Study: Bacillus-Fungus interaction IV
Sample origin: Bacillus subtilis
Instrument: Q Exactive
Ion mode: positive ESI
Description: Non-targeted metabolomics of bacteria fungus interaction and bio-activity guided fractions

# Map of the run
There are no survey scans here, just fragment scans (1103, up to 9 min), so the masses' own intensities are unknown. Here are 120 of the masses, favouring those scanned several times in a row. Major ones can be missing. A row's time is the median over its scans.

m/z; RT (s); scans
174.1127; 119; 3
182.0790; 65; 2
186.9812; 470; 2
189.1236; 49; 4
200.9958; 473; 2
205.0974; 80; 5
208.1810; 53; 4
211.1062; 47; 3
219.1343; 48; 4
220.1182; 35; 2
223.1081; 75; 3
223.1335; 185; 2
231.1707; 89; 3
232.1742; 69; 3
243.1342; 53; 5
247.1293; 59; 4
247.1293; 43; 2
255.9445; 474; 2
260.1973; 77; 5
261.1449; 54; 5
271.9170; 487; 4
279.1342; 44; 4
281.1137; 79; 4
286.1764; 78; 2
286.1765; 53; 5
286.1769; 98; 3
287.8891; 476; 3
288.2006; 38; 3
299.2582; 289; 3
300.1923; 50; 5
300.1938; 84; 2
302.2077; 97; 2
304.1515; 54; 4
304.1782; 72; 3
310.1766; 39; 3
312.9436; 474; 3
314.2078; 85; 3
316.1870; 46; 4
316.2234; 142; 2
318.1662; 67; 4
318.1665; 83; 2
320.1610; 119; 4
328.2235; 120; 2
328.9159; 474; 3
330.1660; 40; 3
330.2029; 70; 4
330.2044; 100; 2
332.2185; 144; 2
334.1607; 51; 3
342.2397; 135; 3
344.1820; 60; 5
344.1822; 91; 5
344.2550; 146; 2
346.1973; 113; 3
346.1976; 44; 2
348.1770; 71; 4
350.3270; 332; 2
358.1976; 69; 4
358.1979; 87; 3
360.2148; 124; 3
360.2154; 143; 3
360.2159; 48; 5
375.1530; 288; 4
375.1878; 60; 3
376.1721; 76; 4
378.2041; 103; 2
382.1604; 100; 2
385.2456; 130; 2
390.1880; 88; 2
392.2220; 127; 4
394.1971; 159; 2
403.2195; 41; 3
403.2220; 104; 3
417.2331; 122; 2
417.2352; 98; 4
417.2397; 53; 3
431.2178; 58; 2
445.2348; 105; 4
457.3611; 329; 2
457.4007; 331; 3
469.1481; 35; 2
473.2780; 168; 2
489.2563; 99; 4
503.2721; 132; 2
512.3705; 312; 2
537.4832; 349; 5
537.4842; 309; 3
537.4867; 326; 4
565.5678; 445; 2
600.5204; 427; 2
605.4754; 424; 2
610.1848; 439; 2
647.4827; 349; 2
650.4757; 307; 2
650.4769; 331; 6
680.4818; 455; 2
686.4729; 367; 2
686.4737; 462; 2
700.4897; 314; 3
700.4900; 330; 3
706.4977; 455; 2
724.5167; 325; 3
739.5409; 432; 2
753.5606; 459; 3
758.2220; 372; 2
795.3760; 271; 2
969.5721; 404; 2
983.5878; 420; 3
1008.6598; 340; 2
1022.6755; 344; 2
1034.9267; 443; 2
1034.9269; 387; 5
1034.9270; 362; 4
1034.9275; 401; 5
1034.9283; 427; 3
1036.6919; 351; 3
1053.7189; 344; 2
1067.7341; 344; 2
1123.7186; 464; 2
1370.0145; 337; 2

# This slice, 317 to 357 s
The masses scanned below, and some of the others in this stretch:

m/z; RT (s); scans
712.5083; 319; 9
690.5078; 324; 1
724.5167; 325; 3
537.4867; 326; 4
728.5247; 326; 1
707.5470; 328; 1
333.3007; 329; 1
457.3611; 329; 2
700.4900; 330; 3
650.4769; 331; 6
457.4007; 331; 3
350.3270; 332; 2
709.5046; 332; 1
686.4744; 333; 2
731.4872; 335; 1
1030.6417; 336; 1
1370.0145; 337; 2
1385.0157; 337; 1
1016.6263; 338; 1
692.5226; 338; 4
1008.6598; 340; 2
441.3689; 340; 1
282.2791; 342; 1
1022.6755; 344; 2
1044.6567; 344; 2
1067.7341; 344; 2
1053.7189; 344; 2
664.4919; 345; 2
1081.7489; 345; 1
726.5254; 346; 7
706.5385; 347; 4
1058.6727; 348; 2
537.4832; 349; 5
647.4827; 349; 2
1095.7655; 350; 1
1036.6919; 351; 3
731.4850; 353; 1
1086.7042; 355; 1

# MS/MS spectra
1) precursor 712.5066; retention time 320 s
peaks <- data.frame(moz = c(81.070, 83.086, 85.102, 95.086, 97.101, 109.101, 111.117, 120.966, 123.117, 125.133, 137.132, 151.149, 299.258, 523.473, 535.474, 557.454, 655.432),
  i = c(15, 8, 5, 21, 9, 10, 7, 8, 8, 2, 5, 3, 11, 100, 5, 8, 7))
Low-mass fragments fit 123.117 C9H15+, 111.117 C8H15+, 109.101 C8H13+, 97.101 C7H13+, 95.086 C7H11+, 85.102 C6H13+, 83.086 C6H11+, 81.070 C6H9+.

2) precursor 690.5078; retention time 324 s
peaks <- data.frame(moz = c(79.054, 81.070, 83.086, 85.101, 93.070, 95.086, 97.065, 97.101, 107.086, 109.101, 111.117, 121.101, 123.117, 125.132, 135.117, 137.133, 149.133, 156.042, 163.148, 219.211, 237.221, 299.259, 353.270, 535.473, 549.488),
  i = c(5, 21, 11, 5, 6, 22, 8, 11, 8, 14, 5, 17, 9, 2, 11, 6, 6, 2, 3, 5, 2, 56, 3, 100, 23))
Composition C37H73NO8P+; not identified further.
Assigned peaks:
79.054 C6H7+
81.070 C6H9+
83.086 C6H11+
85.101 C6H13+
93.070 C7H9+
95.086 C7H11+
97.065 C6H9O+
97.101 C7H13+
107.086 C8H11+
109.101 C8H13+
111.117 C8H15+
121.101 C9H13+
123.117 C9H15+
135.117 C10H15+
137.133 C10H17+
149.133 C11H17+
219.211 C16H27+
299.259 C18H35O3+
535.473 C34H63O4+ (loss of C3H10NO4P)
549.488 C35H65O4+ (loss of C2H8NO4P)

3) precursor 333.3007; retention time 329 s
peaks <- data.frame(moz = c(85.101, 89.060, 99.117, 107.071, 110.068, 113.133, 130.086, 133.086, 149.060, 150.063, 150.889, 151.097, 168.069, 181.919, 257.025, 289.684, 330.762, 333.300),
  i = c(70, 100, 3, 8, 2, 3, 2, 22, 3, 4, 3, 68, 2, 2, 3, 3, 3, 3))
Composition C19H41O4+; not identified further.
Assigned peaks:
85.101 C6H13+
107.071 C4H11O3+
151.097 C6H15O4+ (loss of C13H26)
333.300 precursor

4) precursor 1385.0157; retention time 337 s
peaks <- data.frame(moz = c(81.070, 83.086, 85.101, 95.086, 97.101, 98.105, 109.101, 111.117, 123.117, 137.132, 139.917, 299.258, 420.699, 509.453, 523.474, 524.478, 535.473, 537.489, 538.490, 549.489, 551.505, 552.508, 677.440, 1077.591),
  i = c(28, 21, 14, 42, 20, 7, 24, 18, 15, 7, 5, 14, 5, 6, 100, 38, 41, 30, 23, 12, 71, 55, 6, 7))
Composition C74H148NO17P2+; not identified further. Some main peaks are unassigned, so the spectrum may be mixed.

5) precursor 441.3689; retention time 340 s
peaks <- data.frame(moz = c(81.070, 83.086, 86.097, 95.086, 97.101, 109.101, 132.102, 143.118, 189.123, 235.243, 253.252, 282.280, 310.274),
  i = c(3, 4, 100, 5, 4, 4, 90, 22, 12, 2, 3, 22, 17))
Level 3: related to the [M+H]+ ion of Leu-C16:0, CCCCCCCCCCCCCCCC(=O)NC(CC(C)C)C(=O)O, with +C3H5NO (+71.0371 Da). So [M+H]+ of C25H48N2O4. The formula is firmer than the structure.
Assigned peaks:
81.070 C6H9+
83.086 C6H11+
86.097 C5H12N+
95.086 C7H11+
97.101 C7H13+
109.101 C8H13+
132.102 C6H14NO2+
310.274 C19H36NO2+ (loss of C6H13NO2)

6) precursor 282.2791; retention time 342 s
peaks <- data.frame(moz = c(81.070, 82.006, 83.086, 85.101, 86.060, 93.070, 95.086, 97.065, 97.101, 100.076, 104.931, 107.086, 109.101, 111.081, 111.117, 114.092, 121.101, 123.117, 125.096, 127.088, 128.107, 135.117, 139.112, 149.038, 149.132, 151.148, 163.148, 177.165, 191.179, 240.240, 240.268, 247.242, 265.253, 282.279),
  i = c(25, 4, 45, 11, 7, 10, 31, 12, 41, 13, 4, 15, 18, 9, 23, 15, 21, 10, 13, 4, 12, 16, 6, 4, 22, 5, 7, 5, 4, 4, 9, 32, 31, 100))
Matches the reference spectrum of FA 18:1 amide: C18H35NO, ion [M+H]+. The chain is known only by its carbons and double bonds.
Assigned peaks:
81.070 C6H9+
83.086 C6H11+ (loss of C12H25NO)
85.101 C6H13+ (loss of C12H23NO)
86.060 C4H8NO+ (loss of C14H28)
93.070 C7H9+
95.086 C7H11+ (loss of C11H25NO)
97.101 C7H13+ (loss of C11H23NO)
100.076 C5H10NO+ (loss of C13H26)
107.086 C8H11+
109.101 C8H13+ (loss of C10H23NO)
111.117 C8H15+ (loss of C10H21NO)
114.092 C6H12NO+ (loss of C12H24)
121.101 C9H13+
123.117 C9H15+ (loss of C9H21NO)
125.096 C8H13O+ (loss of C10H23N)
128.107 C7H14NO+ (loss of C11H22)
135.117 C10H15+
139.112 C9H15O+ (loss of C9H21N)
149.132 C11H17+
151.148 C11H19+ (loss of C7H17NO)
240.268 C16H34N+ (loss of C2H2O)
247.242 C18H31+ (loss of H2O + NH3)
265.253 C18H33O+ (loss of NH3)
282.279 precursor

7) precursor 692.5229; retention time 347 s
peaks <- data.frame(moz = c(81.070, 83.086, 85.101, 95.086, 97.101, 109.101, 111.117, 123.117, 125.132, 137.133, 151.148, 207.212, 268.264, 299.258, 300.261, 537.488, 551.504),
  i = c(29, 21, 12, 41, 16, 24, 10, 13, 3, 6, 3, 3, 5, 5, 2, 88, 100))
Lipid: PE 32:0 (C37H74NO8P, [M+H]+). Only the total of carbons and double bonds is known.
Assigned peaks:
81.070 C6H9+
83.086 C6H11+
85.101 C6H13+
95.086 C7H11+
97.101 C7H13+
109.101 C8H13+
111.117 C8H15+
123.117 C9H15+
137.133 C10H17+
268.264 C17H34NO+
299.258 C18H35O3+
537.488 C34H65O4+ (loss of C3H10NO4P)
551.504 C35H67O4+ (loss of C2H8NO4P)

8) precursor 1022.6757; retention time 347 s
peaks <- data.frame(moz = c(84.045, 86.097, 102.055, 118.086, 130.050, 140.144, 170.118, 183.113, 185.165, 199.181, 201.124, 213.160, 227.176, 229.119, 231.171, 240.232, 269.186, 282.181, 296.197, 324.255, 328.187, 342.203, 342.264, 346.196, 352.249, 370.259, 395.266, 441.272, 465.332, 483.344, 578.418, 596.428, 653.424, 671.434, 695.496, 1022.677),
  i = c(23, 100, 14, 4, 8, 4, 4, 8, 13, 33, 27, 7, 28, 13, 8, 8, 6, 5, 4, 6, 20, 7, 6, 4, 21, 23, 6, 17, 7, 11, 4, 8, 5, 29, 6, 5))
Ion C52H92N7O13+, likely [M+H]+ of C52H91N7O13; structure open. Class: Peptidomimetics.
Structure candidates for C52H91N7O13 [M+H]+, most likely first:
0.44 CC(C)CCCCCCCCCC1CC(=O)NC(CCC(=O)O)C(=O)NC(CC(C)C)C(=O)NC(CC(C)C)C(=O)NC(C(C)C)C(=O)NC(CC(=O)O)C(=O)NC(CC(C)C)C(=O)NC(C(C)C)C(=O)O1
0.12 CCC(C)CCCCCCCCC1CC(=O)NC(CCC(=O)O)C(=O)NC(CC(C)C)C(=O)NC(CC(C)C)C(=O)NC(C(C)C)C(=O)NC(CC(=O)O)C(=O)NC(CC(C)C)C(=O)NC(C(C)C)C(=O)O1
0.04 CCCCCCCCCCCCCC1OC(=O)C(CC(C)C)NC(=O)C(CC(C)C)NC(=O)C(CC(=O)O)NC(=O)C(C(C)C)NC(=O)C(CC(C)C)NC(=O)C(C(C)C)NC(=O)C(CCC(=O)O)NC1=O
0.40 none of these
Assigned peaks:
84.045 C4H6NO+
86.097 C5H12N+
102.055 C4H8NO2+
130.050 C5H8NO3+
140.144 C9H18N+
170.118 C9H16NO2+
183.113 C9H15N2O2+
185.165 C10H21N2O+
199.181 C11H23N2O+
201.124 C9H17N2O3+
213.160 C11H21N2O2+
227.176 C12H23N2O2+
229.119 C10H17N2O4+
231.171 C11H23N2O3+
240.232 C15H30NO+
269.186 C14H25N2O3+
282.181 C14H24N3O3+
296.197 C15H26N3O3+
324.255 C19H34NO3+
342.203 C16H28N3O5+
342.264 C19H36NO4+
370.259 C20H36NO5+
441.272 C21H37N4O6+
465.332 C26H45N2O5+
1022.677 precursor

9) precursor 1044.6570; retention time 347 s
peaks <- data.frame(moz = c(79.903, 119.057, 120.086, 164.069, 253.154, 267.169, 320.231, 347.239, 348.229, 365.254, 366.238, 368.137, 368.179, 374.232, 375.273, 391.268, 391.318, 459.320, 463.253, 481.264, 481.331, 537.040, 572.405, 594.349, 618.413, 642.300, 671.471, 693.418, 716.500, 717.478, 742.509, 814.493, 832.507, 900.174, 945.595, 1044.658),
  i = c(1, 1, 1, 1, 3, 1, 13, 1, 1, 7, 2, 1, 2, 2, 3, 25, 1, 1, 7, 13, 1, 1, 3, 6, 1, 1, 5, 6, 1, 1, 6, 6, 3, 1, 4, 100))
Elutes with scan 8, and together they fit one molecule, C52H91N7O13, as [M+H]+ there and [M+Na]+ here. The ion is then C52H91N7NaO13+.
Structure candidates for C52H91N7O13 [M+Na]+, most likely first:
0.28 CC(C)CCCCCCCCCC1CC(=O)NC(CCC(=O)O)C(=O)NC(CC(C)C)C(=O)NC(CC(C)C)C(=O)NC(C(C)C)C(=O)NC(CC(=O)O)C(=O)NC(CC(C)C)C(=O)NC(C(C)C)C(=O)O1
0.05 CCC(C)CCCCCCCCC1CC(=O)NC(CCC(=O)O)C(=O)NC(CC(C)C)C(=O)NC(CC(C)C)C(=O)NC(C(C)C)C(=O)NC(CC(=O)O)C(=O)NC(CC(C)C)C(=O)NC(C(C)C)C(=O)O1
0.03 CCCC1NC(=O)C(CC(=O)O)NC(=O)C(C(C)C)NC(=O)C(CC(C)C)NC(=O)C(CC(C)C)NC(=O)C(CCC(=O)O)NC(=O)CC(CCCCCCCCCC(C)C)OC(=O)C(CC(C)C)NC1=O
0.64 none of these
Assigned peaks:
320.231 C16H31N3NaO2+
716.500 C42H67N3NaO5+
945.595 C49H81N6O12+
1044.658 precursor

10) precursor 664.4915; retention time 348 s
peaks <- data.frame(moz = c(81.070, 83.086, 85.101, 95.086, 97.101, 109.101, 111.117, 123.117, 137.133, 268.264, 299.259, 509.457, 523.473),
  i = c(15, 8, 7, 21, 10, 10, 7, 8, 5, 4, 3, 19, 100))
Level 3: PE 30:0 | C35H70NO8P | [M+H]+.
Assigned peaks:
81.070 C6H9+
83.086 C6H11+
85.101 C6H13+
95.086 C7H11+
97.101 C7H13+
109.101 C8H13+
111.117 C8H15+
123.117 C9H15+
137.133 C10H17+
268.264 C17H34NO+
509.457 C32H61O4+ (loss of C3H10NO4P)
523.473 C33H63O4+ (loss of C2H8NO4P)

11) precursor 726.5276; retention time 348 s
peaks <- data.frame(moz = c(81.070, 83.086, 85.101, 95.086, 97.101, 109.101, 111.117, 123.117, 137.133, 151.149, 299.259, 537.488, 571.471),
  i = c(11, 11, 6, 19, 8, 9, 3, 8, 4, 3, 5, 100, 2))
Level 3: PG 31:0 | C37H73O10P | [M+NH4]+. Sum composition; the individual chains are not resolved.
Assigned peaks:
81.070 C6H9+
83.086 C6H11+
85.101 C6H13+
95.086 C7H11+
97.101 C7H13+
109.101 C8H13+
123.117 C9H15+
137.133 C10H17+
299.259 C18H35O3+
537.488 C34H65O4+

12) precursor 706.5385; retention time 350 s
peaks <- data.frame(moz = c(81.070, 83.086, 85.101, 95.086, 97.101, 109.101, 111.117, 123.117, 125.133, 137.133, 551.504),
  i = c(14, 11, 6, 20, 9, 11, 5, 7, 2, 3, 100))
Composition C38H77NO8P+; not identified further. Class: Glycerophospholipids.
Assigned peaks:
81.070 C6H9+
83.086 C6H11+
85.101 C6H13+
95.086 C7H11+
97.101 C7H13+
109.101 C8H13+
111.117 C8H15+
123.117 C9H15+
551.504 C35H67O4+ (loss of C3H10NO4P)

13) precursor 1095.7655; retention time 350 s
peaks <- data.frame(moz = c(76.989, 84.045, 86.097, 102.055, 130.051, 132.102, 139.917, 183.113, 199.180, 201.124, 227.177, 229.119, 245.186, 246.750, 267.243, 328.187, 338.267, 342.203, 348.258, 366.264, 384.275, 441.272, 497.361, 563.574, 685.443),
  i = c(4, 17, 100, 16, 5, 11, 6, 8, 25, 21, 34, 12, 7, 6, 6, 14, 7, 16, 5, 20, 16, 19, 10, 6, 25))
Ion C56H103N8O13+, likely [M+NH4]+ of C56H99N7O13; structure open.
Assigned peaks:
84.045 C4H6NO+
86.097 C5H12N+
102.055 C4H8NO2+
130.051 C5H8NO3+
132.102 C6H14NO2+
183.113 C9H15N2O2+
199.180 C11H23N2O+
201.124 C9H17N2O3+
245.186 C12H25N2O3+
267.243 C16H31N2O+
338.267 C16H32N7O+
342.203 C16H28N3O5+
685.443 C39H61N2O8+

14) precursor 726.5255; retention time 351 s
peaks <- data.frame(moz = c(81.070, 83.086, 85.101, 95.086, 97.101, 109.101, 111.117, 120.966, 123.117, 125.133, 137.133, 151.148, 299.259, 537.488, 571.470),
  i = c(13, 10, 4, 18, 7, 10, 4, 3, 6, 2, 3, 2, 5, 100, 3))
Level 3: PG 31:0 | C37H73O10P | [M+NH4]+.
Assigned peaks:
81.070 C6H9+
83.086 C6H11+
85.101 C6H13+
95.086 C7H11+
97.101 C7H13+
109.101 C8H13+
111.117 C8H15+
123.117 C9H15+
299.259 C18H35O3+
537.488 C34H65O4+

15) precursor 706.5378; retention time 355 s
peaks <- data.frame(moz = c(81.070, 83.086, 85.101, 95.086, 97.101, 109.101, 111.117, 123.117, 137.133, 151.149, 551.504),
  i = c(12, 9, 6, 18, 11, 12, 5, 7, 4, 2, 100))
Composition C38H77NO8P+; not identified further.
Assigned peaks:
81.070 C6H9+
83.086 C6H11+
85.101 C6H13+
95.086 C7H11+
97.101 C7H13+
109.101 C8H13+
111.117 C8H15+
123.117 C9H15+
137.133 C10H17+
551.504 C35H67O4+ (loss of C3H10NO4P)

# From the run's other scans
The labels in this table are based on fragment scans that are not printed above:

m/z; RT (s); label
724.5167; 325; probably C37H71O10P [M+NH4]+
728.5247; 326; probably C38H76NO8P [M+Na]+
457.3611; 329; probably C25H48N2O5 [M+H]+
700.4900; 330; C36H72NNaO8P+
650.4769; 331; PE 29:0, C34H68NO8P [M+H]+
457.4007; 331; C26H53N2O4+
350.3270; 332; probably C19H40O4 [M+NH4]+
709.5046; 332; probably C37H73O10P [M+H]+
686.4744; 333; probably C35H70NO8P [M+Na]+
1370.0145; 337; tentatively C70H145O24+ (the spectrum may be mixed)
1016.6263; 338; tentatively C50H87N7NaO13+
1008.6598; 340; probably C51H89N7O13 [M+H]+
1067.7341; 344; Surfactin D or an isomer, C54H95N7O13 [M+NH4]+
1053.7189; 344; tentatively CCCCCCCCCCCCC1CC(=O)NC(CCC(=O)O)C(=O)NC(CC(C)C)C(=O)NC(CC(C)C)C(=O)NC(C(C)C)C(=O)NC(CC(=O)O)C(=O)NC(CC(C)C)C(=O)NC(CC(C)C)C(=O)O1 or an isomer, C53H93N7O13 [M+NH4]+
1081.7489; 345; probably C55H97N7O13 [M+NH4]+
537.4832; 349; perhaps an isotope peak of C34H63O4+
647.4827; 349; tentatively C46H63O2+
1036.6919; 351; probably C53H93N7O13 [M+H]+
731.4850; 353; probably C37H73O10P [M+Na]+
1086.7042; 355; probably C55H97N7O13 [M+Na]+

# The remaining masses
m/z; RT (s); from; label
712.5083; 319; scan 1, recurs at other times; no label (perhaps background, or a peak's tail)
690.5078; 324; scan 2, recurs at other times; C37H73NO8P+ (perhaps background, or a peak's tail)
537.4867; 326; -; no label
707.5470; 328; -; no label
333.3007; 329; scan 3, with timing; probably [M+H]+ of the molecule that gives 350.3270 (C19H40O4)
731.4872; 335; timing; probably [M+Na]+ of the molecule that gives 709.5046 (C37H73O10P)
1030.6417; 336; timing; probably [M+Na]+ of the molecule that gives 1008.6598 (C51H89N7O13)
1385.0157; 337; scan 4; probably C74H148NO17P2+ (the spectrum may be mixed)
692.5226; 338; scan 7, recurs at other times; PE 32:0, C37H74NO8P [M+H]+ (perhaps background, or a peak's tail)
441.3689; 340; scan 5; probably C25H48N2O4 [M+H]+
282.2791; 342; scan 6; putatively FA 18:1 amide, C18H35NO [M+H]+, usually a lab contaminant
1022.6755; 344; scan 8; probably C52H91N7O13 [M+H]+
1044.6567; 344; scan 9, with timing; probably [M+Na]+ of the molecule that gives 1022.6755 (C52H91N7O13)
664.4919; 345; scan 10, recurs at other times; PE 30:0, C35H70NO8P [M+H]+ (perhaps background, or a peak's tail)
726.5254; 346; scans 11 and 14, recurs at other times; PG 31:0 or its isomer BMP, C37H73O10P [M+NH4]+ (perhaps background, or a peak's tail)
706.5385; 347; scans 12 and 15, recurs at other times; C38H77NO8P+ (perhaps background, or a peak's tail)
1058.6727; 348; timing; probably [M+Na]+ of the molecule that gives 1053.7189 (C53H93N7O13)
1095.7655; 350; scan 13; probably C56H99N7O13 [M+NH4]+

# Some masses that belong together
- At 332 s, 2 masses probably come from one molecule, C19H40O4: 350.3270 [M+NH4]+ and 333.3007 [M+H]+.
- At 332 s, 2 masses probably come from one molecule, C37H73O10P: 709.5046 [M+H]+ and 731.4872 [M+Na]+.
- At 340 s, 2 masses probably come from one molecule, C51H89N7O13: 1008.6598 [M+H]+ and 1030.6417 [M+Na]+.
- At 344 s, 2 masses probably come from one molecule, C52H91N7O13: 1022.6755 [M+H]+ and 1044.6567 [M+Na]+.
- At 344 s, 2 masses probably come from one molecule, tentatively CCCCCCCCCCCCC1CC(=O)NC(CCC(=O)O)C(=O)NC(CC(C)C)C(=O)NC(CC(C)C)C(=O)NC(C(C)C)C(=O)NC(CC(=O)O)C(=O)NC(CC(C)C)C(=O)NC(CC(C)C)C(=O)O1 or an isomer (C53H93N7O13): 1053.7189 [M+NH4]+ and 1058.6727 [M+Na]+.